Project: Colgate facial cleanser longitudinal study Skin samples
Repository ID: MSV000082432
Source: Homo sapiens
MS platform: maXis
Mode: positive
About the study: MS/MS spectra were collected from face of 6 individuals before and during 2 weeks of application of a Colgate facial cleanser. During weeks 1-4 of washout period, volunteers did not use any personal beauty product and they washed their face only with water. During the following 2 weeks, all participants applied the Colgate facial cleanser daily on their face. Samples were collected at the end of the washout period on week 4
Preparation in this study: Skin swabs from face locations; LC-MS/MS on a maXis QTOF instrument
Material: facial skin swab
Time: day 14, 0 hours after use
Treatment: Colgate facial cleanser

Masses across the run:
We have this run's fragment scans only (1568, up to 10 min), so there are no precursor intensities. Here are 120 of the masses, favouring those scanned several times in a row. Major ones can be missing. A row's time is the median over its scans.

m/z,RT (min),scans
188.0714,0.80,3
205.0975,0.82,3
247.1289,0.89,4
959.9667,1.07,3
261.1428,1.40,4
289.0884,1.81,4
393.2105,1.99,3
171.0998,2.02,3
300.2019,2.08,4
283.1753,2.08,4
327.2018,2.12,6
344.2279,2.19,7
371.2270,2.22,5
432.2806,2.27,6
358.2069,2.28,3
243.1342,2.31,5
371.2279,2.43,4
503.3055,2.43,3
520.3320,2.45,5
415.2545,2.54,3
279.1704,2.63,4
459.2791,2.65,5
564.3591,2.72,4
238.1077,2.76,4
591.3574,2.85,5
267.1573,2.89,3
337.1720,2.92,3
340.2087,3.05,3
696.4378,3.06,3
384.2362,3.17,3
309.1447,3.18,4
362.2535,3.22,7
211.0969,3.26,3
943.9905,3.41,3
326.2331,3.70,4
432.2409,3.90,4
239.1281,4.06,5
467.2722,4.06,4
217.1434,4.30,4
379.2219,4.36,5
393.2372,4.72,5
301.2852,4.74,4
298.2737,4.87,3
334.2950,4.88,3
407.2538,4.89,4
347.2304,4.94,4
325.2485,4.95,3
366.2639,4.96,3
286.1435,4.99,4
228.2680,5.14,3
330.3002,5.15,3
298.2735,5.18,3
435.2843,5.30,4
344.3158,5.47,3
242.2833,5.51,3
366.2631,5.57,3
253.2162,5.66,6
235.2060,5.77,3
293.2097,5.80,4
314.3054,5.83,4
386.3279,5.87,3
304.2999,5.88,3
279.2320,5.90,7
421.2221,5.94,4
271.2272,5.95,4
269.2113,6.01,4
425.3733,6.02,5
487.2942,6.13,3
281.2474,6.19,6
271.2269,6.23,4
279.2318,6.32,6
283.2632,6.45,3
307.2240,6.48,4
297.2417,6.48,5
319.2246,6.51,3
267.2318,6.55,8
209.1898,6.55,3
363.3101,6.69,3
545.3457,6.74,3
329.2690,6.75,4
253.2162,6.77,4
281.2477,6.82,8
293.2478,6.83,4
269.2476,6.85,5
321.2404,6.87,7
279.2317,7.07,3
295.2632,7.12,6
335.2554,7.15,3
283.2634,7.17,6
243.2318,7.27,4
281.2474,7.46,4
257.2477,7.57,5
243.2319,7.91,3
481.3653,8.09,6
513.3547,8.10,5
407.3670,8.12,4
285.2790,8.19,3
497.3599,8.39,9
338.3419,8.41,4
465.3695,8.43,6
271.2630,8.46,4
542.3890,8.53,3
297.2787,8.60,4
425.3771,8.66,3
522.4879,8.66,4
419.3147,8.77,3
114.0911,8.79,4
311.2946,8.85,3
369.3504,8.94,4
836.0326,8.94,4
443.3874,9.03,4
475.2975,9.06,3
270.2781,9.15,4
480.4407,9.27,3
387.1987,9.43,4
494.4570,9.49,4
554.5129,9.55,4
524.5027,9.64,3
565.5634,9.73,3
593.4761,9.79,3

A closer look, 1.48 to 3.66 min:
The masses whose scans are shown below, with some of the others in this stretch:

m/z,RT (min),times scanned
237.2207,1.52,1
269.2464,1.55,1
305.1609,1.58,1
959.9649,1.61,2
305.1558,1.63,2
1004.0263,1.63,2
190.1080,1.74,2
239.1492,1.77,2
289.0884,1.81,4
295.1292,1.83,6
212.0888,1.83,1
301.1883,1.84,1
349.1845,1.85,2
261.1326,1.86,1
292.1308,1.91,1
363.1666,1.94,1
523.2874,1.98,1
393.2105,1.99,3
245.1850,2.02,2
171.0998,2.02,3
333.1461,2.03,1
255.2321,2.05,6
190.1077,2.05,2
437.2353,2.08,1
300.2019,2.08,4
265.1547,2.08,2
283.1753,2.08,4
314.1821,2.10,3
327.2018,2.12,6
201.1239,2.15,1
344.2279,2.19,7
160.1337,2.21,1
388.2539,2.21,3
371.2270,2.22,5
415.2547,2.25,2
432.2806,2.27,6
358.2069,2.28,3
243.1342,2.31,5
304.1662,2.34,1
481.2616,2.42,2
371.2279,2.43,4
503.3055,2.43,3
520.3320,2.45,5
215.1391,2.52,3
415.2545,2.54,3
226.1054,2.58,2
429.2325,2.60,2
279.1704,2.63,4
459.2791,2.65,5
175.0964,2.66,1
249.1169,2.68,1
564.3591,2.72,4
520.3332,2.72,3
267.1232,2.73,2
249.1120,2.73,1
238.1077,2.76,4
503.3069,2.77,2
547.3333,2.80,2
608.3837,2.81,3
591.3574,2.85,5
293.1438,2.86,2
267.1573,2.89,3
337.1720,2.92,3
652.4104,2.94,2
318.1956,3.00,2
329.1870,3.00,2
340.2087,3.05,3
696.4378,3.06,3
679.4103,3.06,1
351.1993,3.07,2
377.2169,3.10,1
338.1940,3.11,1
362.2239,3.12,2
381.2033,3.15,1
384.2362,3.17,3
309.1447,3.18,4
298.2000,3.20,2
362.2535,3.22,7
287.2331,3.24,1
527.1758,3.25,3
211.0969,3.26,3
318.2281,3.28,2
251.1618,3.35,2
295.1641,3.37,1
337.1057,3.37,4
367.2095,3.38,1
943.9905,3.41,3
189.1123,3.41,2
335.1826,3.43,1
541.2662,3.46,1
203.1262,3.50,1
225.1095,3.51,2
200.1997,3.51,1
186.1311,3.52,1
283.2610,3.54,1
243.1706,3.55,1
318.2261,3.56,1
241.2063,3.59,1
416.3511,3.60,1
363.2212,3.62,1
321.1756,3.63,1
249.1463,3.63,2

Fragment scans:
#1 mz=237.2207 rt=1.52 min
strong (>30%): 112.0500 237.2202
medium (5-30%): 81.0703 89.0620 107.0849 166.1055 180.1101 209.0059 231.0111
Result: Ion C16H29O+, likely [M+H]+ of C16H28O; structure open.

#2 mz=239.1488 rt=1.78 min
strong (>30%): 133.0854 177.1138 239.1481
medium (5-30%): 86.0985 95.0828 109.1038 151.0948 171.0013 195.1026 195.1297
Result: [M+H]+ of C10H22O6; best candidate, uncertain: pentaethylene glycol, OCCOCCOCCOCCOCCO.

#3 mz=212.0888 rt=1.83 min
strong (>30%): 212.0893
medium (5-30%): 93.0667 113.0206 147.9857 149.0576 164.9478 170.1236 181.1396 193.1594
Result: Ion formula C8H15NNaO4+; adduct and structure open. Another ion of the same compound would help confirm this.

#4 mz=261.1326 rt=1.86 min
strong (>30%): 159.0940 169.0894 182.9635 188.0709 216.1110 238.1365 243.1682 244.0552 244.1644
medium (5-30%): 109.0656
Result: Appears at about the same time as scan 2, and the two masses fit one molecule, C10H22O6, as [M+H]+ there and [M+Na]+ here. Without that clue: Losses from the precursor: CH3NO to 216.1110. Low-mass fragments fit 109.0656 C7H9O+. No confident formula. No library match.

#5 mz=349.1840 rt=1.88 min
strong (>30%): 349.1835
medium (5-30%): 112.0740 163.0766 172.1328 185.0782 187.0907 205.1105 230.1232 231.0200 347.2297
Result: Tentative composition C18H23F2N4O+. A better scan would help confirm this.

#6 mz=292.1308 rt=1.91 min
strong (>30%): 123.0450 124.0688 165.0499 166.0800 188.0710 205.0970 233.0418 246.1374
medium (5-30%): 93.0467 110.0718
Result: Tentative composition C14H18N3O4+. A better scan would help confirm this.

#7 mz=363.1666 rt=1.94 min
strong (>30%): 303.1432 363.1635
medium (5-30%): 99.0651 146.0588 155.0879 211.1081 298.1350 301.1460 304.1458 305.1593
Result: Tentative composition C22H23N2O3+. A better scan would help confirm this. Much of the strong signal is not assigned to this ion.

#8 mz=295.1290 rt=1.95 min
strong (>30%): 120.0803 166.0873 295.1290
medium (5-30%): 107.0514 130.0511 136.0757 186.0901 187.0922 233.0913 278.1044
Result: [M+H]+ of C14H18N2O5; best candidate, uncertain: Glutamylphenylalanine, NC(CCC(=O)NC(Cc1ccccc1)C(=O)O)C(=O)O. Class: Carboxylic acids and derivatives.
Ranked candidates for C14H18N2O5 [M+H]+: Glutamylphenylalanine, NC(CCC(=O)NC(Cc1ccccc1)C(=O)O)C(=O)O (0.61) | something else (0.39)
Peak assignments: m/z 120.0803 C8H10N+ | m/z 136.0757 C8H10NO+ | m/z 166.0873 C9H12NO2+ | m/z 186.0901 C12H12NO+ | m/z 233.0913 C12H13N2O3+ loss of C2H6O2 | m/z 295.1290 precursor

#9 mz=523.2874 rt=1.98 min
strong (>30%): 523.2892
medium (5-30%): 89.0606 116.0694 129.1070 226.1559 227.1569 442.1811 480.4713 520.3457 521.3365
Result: Low-mass fragments fit 116.0694 C5H10NO2+, 89.0606 C4H9O2+. Possible markers: 89.0606 (polyethylene glycol unit). No confident formula. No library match.

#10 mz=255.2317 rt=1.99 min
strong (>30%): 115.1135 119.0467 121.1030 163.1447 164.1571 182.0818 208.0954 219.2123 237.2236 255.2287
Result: No confident formula. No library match.

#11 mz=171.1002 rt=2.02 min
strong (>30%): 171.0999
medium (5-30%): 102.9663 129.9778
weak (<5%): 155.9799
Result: Tentative composition C7H16NaO3+. A better scan would help confirm this.

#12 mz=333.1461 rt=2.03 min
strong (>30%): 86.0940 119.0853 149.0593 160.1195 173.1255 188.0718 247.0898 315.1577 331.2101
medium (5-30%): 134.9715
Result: Low-mass fragments fit 119.0853 C9H11+. No confident formula. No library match.

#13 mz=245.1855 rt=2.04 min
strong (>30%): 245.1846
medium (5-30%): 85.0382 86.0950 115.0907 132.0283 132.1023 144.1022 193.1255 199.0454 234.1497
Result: Tentative composition C12H25N2O3+.

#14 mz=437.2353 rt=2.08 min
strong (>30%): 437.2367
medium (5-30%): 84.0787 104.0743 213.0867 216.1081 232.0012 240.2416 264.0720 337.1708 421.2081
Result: Ion formula C18H38NaO10+; adduct and structure open. Another ion of the same compound would help confirm this.

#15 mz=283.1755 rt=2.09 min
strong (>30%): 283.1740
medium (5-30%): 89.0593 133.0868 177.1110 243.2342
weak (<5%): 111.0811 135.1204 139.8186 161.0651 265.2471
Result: [M+H]+ of C12H26O7; best candidate, uncertain: Hexaethylene glycol, OCCOCCOCCOCCOCCOCCO.

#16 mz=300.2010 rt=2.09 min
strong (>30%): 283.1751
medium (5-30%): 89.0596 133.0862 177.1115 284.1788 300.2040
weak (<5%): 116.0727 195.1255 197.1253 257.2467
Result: Comes out with scan 15, and together they fit one molecule, C12H26O7, as [M+H]+ there and [M+NH4]+ here. That would make the ion C12H30NO7+.
Peak assignments: m/z 89.0596 C4H9O2+ | m/z 133.0862 C6H13O3+ | m/z 283.1751 C12H27O7+ loss of NH3 | m/z 300.2040 precursor

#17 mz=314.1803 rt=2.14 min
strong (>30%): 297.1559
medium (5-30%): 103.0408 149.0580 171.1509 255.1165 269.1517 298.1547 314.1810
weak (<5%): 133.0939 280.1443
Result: Ion C12H28NO8+, likely [M+NH4]+ of C12H24O8; structure open. A better scan would help confirm this.
Peak assignments: m/z 297.1559 C12H25O8+ loss of NH3 | m/z 314.1810 precursor

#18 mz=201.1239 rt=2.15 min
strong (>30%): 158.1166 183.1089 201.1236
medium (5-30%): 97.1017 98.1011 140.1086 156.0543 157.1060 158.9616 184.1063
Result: Ion C9H17N2O3+, likely [M+H]+ of C9H16N2O3; structure open. A better scan would help confirm this.
Peak assignments: m/z 97.1017 C7H13+ | m/z 158.1166 C8H16NO2+ loss of HNCO | m/z 201.1236 precursor

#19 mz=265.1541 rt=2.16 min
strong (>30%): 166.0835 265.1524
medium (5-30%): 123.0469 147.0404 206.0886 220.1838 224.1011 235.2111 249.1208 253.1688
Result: Tentative composition C14H21N2O3+. A better scan would help confirm this.

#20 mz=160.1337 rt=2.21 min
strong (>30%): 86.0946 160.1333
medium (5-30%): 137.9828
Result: Ion formula C8H18NO2+; adduct and structure open. A better scan would help confirm this.

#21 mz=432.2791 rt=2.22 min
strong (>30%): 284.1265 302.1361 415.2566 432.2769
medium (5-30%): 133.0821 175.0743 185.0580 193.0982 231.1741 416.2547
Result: Ion formula C18H42NO10+; adduct and structure open. A better scan would help confirm this.

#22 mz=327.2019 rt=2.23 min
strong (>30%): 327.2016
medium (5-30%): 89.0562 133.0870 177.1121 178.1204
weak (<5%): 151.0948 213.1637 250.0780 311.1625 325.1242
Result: [M+H]+ of C14H30O8; best candidate, uncertain: heptaethylene glycol, OCCOCCOCCOCCOCCOCCOCCO.

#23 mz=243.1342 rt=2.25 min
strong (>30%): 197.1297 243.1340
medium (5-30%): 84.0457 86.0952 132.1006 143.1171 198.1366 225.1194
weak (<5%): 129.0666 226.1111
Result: Tentatively Pyroglutamylleucine, CC(C)CC(NC(=O)C1CCC(=O)N1)C(=O)O or a related isomer (C11H18N2O4, [M+H]+). Class: Carboxylic acids and derivatives.
Ranked candidates for C11H18N2O4 [M+H]+: Pyroglutamylleucine, CC(C)CC(NC(=O)C1CCC(=O)N1)C(=O)O (0.43) | PyroglutamylIsoleucine, CCC(C)C(NC(=O)C1CCC(=O)N1)C(=O)O (0.09) | something else (0.48)
Peak assignments: m/z 86.0952 C5H12N+ | m/z 129.0666 C5H9N2O2+ | m/z 132.1006 C6H14NO2+ | m/z 143.1171 C7H15N2O+ | m/z 197.1297 C10H17N2O2+ loss of CH2O2 | m/z 243.1340 precursor

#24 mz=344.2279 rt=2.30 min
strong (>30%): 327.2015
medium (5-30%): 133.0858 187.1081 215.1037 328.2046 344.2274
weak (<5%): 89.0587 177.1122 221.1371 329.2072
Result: Comes out with scan 22, and together they fit one molecule, C14H30O8, as [M+H]+ there and [M+NH4]+ here. [M+NH4]+ of C14H30O8: heptaethylene glycol, OCCOCCOCCOCCOCCOCCOCCO. Class: Organooxygen compounds.
Ranked candidates for C14H30O8 [M+NH4]+: heptaethylene glycol, OCCOCCOCCOCCOCCOCCOCCO (0.96) | something else (0.04)
Peak assignments: m/z 133.0858 C6H13O3+ (piece *CCOCCOCCO) | m/z 177.1122 C8H17O4+ (piece *CCOCCOCCOCCO) | m/z 327.2015 C14H31O8+ loss of NH3 | m/z 344.2274 precursor

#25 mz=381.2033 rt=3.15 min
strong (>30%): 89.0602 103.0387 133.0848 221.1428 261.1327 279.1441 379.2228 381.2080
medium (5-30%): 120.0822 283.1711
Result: Low-mass fragments fit 103.0387 C4H7O3+, 89.0602 C4H9O2+. Possible markers: 89.0602 (polyethylene glycol unit). No confident formula. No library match.

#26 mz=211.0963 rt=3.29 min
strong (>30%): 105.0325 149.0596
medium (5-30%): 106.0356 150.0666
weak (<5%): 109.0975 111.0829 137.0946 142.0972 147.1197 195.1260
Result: Likely 2-(2-Hydroxyethoxy)ethyl benzoate, O=C(OCCOCCO)c1ccccc1 (C11H14O4, [M+H]+). Class: Benzene and substituted derivatives.
Ranked candidates for C11H14O4 [M+H]+: 2-(2-Hydroxyethoxy)ethyl benzoate, O=C(OCCOCCO)c1ccccc1 (0.75) | something else (0.25)
Peak assignments: m/z 105.0325 C7H5O+ benzoyl | m/z 137.0946 C9H13O+ loss of C2H2O3 | m/z 149.0596 C9H9O2+ (piece *CCOC(=O)c1ccccc1)

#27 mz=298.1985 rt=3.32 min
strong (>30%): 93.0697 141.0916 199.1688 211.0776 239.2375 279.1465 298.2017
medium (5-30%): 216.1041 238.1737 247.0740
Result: Tentative composition C16H28NO4+. A better scan would help confirm this. Much of the strong signal is not assigned to this ion.

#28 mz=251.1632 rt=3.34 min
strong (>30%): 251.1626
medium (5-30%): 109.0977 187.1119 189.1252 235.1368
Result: Ion formula C15H23O3+; adduct and structure open. A better scan would help confirm this.

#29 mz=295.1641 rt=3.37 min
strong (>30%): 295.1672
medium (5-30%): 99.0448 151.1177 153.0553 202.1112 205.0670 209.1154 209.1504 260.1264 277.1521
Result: Tentative composition C15H23N2O4+. A better scan would help confirm this.

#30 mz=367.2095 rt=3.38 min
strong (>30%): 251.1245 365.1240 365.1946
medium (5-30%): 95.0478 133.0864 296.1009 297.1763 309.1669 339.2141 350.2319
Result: Losses from the precursor: CO to 339.2141. No confident formula. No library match.

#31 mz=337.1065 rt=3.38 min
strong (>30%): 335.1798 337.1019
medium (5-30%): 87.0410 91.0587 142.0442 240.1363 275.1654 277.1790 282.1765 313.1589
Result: Tentative composition C18H18NaO5+. Another ion of the same compound would help confirm this.

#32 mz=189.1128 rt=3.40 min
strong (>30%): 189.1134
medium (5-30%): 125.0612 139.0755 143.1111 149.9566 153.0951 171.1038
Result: Ion C9H17O4+, likely [M+H]+ of C9H16O4; structure open.

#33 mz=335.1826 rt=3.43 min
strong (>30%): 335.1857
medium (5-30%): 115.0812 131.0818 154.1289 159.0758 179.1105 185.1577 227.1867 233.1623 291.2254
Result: Tentative composition C19H27O5+. A better scan would help confirm this. Much of the strong signal is not assigned to this ion.

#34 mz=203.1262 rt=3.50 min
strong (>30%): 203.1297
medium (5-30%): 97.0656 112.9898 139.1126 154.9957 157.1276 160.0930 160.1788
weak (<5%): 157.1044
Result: No confident formula. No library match.

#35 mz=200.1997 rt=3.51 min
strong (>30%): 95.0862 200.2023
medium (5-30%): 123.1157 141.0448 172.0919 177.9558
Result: Ion formula C12H26NO+; adduct and structure open.
Peak assignments: m/z 95.0862 C7H11+ | m/z 123.1157 C9H15+ | m/z 200.2023 precursor

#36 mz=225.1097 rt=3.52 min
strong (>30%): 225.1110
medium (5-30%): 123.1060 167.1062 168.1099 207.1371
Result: Ion formula C10H18NaO4+; adduct and structure open. Another ion of the same compound would help confirm this.

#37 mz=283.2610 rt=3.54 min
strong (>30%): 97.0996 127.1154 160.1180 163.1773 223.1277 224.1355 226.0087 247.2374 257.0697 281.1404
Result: Tentative composition C18H35O2+. A better scan would help confirm this. Much of the strong signal is not assigned to this ion.

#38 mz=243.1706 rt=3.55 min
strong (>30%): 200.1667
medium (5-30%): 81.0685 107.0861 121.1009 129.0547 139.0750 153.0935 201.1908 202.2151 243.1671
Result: Tentative composition C12H23N2O3+. A better scan would help confirm this.

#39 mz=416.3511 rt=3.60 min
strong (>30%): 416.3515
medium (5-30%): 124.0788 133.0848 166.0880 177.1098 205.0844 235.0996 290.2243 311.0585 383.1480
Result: Tentative composition C27H46NO2+. A better scan would help confirm this.

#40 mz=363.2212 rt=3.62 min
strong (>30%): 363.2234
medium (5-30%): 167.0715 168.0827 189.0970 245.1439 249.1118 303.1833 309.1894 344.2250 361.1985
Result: Losses from the precursor: 3 H2O to 309.1894. No confident formula. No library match.

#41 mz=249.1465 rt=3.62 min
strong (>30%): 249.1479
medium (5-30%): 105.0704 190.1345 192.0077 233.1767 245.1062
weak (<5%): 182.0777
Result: Tentative composition C13H22NaO3+. A better scan would help confirm this.

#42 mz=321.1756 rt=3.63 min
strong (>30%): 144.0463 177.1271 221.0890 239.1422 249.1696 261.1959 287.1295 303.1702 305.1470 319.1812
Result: No confident formula. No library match.

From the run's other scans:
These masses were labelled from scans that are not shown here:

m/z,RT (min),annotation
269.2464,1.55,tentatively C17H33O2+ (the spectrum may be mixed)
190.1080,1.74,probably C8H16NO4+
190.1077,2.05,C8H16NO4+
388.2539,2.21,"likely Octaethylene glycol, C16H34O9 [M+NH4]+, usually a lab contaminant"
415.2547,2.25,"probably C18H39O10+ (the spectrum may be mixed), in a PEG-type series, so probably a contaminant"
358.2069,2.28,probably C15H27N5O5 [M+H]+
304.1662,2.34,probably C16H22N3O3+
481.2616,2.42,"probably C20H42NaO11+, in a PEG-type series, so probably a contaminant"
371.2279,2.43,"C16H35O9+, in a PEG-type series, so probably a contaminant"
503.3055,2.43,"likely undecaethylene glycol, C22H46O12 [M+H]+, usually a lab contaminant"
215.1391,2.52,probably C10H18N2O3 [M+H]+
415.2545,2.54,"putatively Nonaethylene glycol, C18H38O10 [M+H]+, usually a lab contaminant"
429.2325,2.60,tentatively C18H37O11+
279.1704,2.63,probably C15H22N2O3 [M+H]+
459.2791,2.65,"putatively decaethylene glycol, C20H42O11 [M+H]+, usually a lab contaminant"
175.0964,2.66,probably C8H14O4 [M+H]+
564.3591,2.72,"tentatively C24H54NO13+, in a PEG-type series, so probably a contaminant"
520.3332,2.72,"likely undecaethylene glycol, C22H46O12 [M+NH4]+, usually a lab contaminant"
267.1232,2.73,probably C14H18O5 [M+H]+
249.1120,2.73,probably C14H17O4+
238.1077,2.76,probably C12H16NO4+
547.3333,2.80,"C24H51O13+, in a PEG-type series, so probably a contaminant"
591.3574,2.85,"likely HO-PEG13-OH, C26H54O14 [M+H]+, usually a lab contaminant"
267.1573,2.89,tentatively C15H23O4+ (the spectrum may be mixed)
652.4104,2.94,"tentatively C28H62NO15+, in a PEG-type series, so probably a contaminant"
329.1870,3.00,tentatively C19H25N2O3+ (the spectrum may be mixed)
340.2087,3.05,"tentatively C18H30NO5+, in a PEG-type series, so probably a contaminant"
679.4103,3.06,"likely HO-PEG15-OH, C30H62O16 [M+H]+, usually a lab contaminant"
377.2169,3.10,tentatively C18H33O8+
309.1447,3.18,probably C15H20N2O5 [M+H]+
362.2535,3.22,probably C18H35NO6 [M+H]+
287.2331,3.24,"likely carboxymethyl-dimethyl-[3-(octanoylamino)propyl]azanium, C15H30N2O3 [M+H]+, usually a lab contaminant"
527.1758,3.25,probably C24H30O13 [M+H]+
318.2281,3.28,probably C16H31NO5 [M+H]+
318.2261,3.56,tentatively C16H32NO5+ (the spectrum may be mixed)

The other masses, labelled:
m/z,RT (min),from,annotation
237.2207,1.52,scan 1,probably C16H28O [M+H]+
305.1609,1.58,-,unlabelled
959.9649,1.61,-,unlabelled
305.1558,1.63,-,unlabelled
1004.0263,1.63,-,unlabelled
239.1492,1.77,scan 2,"tentatively pentaethylene glycol, C10H22O6 [M+H]+, usually a lab contaminant"
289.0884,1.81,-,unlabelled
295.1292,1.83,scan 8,"tentatively Glutamylphenylalanine, C14H18N2O5 [M+H]+"
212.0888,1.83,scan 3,probably C8H15NNaO4+
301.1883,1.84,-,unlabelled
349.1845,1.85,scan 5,tentatively C18H23F2N4O+
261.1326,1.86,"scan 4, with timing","probably [M+Na]+ of the molecule that gives 239.1492 (tentatively pentaethylene glycol), usually a lab contaminant"
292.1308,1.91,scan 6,tentatively C14H18N3O4+
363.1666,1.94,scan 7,tentatively C22H23N2O3+ (the spectrum may be mixed)
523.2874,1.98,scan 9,unlabelled
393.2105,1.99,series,"probably a PEG-type polymer or detergent, in a series 44.026 Da apart in neutral mass"
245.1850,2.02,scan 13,tentatively C12H25N2O3+
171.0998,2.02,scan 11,tentatively C7H16NaO3+
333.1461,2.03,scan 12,unlabelled
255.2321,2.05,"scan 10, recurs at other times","unlabelled (perhaps background, or a peak's tail)"
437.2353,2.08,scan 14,"probably C18H38NaO10+, in a PEG-type series, so probably a contaminant"
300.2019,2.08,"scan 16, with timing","probably [M+NH4]+ of the molecule that gives 283.1753 (tentatively Hexaethylene glycol), usually a lab contaminant"
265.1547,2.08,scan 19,tentatively C14H21N2O3+
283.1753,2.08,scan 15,"tentatively Hexaethylene glycol, C12H26O7 [M+H]+, usually a lab contaminant"
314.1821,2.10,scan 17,probably C12H24O8 [M+NH4]+
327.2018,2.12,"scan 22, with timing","probably [M+H]+ of the molecule that gives 344.2279 (heptaethylene glycol), usually a lab contaminant"
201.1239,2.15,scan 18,probably C9H16N2O3 [M+H]+
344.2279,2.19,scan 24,"heptaethylene glycol, C14H30O8 [M+NH4]+, usually a lab contaminant"
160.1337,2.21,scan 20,probably C8H18NO2+
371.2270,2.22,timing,"probably [M+H]+ of the molecule that gives 388.2539 (likely Octaethylene glycol), usually a lab contaminant"
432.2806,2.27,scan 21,probably C18H42NO10+
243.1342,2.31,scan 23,"tentatively Pyroglutamylleucine or an isomer, C11H18N2O4 [M+H]+"
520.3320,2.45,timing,"probably [M+NH4]+ of the molecule that gives 503.3055 (likely undecaethylene glycol), usually a lab contaminant"
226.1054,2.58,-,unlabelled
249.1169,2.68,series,"probably a PEG-type polymer or detergent, in a series 44.026 Da apart in neutral mass"
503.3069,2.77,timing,"probably [M+H]+ of the molecule that gives 520.3332 (likely undecaethylene glycol), usually a lab contaminant"
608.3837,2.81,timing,"probably [M+NH4]+ of the molecule that gives 591.3574 (likely HO-PEG13-OH), usually a lab contaminant"
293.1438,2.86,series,"probably a PEG-type polymer or detergent, in a series 44.026 Da apart in neutral mass"
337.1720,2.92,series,"probably a PEG-type polymer or detergent, in a series 44.026 Da apart in neutral mass"
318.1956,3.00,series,"probably a PEG-type polymer or detergent, in a series 44.026 Da apart in neutral mass"
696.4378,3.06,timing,"probably [M+NH4]+ of the molecule that gives 679.4103 (likely HO-PEG15-OH), usually a lab contaminant"
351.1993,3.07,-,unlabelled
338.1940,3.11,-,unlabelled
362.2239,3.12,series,"probably a PEG-type polymer or detergent, in a series 44.026 Da apart in neutral mass"
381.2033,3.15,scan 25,unlabelled
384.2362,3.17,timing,probably [M+Na]+ of the molecule that gives 362.2535 (C18H35NO6)
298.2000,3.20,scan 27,tentatively C16H28NO4+ (the spectrum may be mixed)
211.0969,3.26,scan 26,"likely 2-(2-Hydroxyethoxy)ethyl benzoate, C11H14O4 [M+H]+, usually a lab contaminant"
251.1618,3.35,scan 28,probably C15H23O3+
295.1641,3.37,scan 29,tentatively C15H23N2O4+
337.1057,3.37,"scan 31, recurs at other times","tentatively C18H18NaO5+ (perhaps background, or a peak's tail)"
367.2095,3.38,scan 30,unlabelled
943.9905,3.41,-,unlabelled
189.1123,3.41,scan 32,probably C9H16O4 [M+H]+
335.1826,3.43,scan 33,tentatively C19H27O5+ (the spectrum may be mixed)
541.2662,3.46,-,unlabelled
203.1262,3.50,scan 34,unlabelled
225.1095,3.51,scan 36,probably C10H18NaO4+
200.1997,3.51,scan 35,C12H26NO+
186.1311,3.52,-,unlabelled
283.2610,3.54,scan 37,tentatively C18H35O2+ (the spectrum may be mixed)
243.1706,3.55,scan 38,tentatively C12H23N2O3+
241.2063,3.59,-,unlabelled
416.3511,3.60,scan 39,tentatively C27H46NO2+
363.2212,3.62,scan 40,unlabelled
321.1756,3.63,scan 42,unlabelled
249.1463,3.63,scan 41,tentatively C13H22NaO3+

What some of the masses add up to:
- At 1.77 min, 2 masses probably come from one molecule, tentatively pentaethylene glycol (C10H22O6), usually a lab contaminant: 239.1492 [M+H]+ and 261.1326 [M+Na]+.
- At 2.08 min, 2 masses probably come from one molecule, tentatively Hexaethylene glycol (C12H26O7), usually a lab contaminant: 283.1753 [M+H]+ and 300.2019 [M+NH4]+.
- At 2.19 min, 2 masses probably come from one molecule, heptaethylene glycol (C14H30O8), usually a lab contaminant: 344.2279 [M+NH4]+ and 327.2018 [M+H]+.
- At 2.21 min, 2 masses probably come from one molecule, likely Octaethylene glycol (C16H34O9), usually a lab contaminant: 388.2539 [M+NH4]+ and 371.2270 [M+H]+.
- At 2.43 min, 2 masses probably come from one molecule, likely undecaethylene glycol (C22H46O12), usually a lab contaminant: 503.3055 [M+H]+ and 520.3320 [M+NH4]+.
- At 2.72 min, 2 masses probably come from one molecule, likely undecaethylene glycol (C22H46O12), usually a lab contaminant: 520.3332 [M+NH4]+ and 503.3069 [M+H]+.
- At 2.85 min, 2 masses probably come from one molecule, likely HO-PEG13-OH (C26H54O14), usually a lab contaminant: 591.3574 [M+H]+ and 608.3837 [M+NH4]+.
- At 3.06 min, 2 masses probably come from one molecule, likely HO-PEG15-OH (C30H62O16), usually a lab contaminant: 679.4103 [M+H]+ and 696.4378 [M+NH4]+.
- At 3.22 min, 2 masses probably come from one molecule, C18H35NO6: 362.2535 [M+H]+ and 384.2362 [M+Na]+.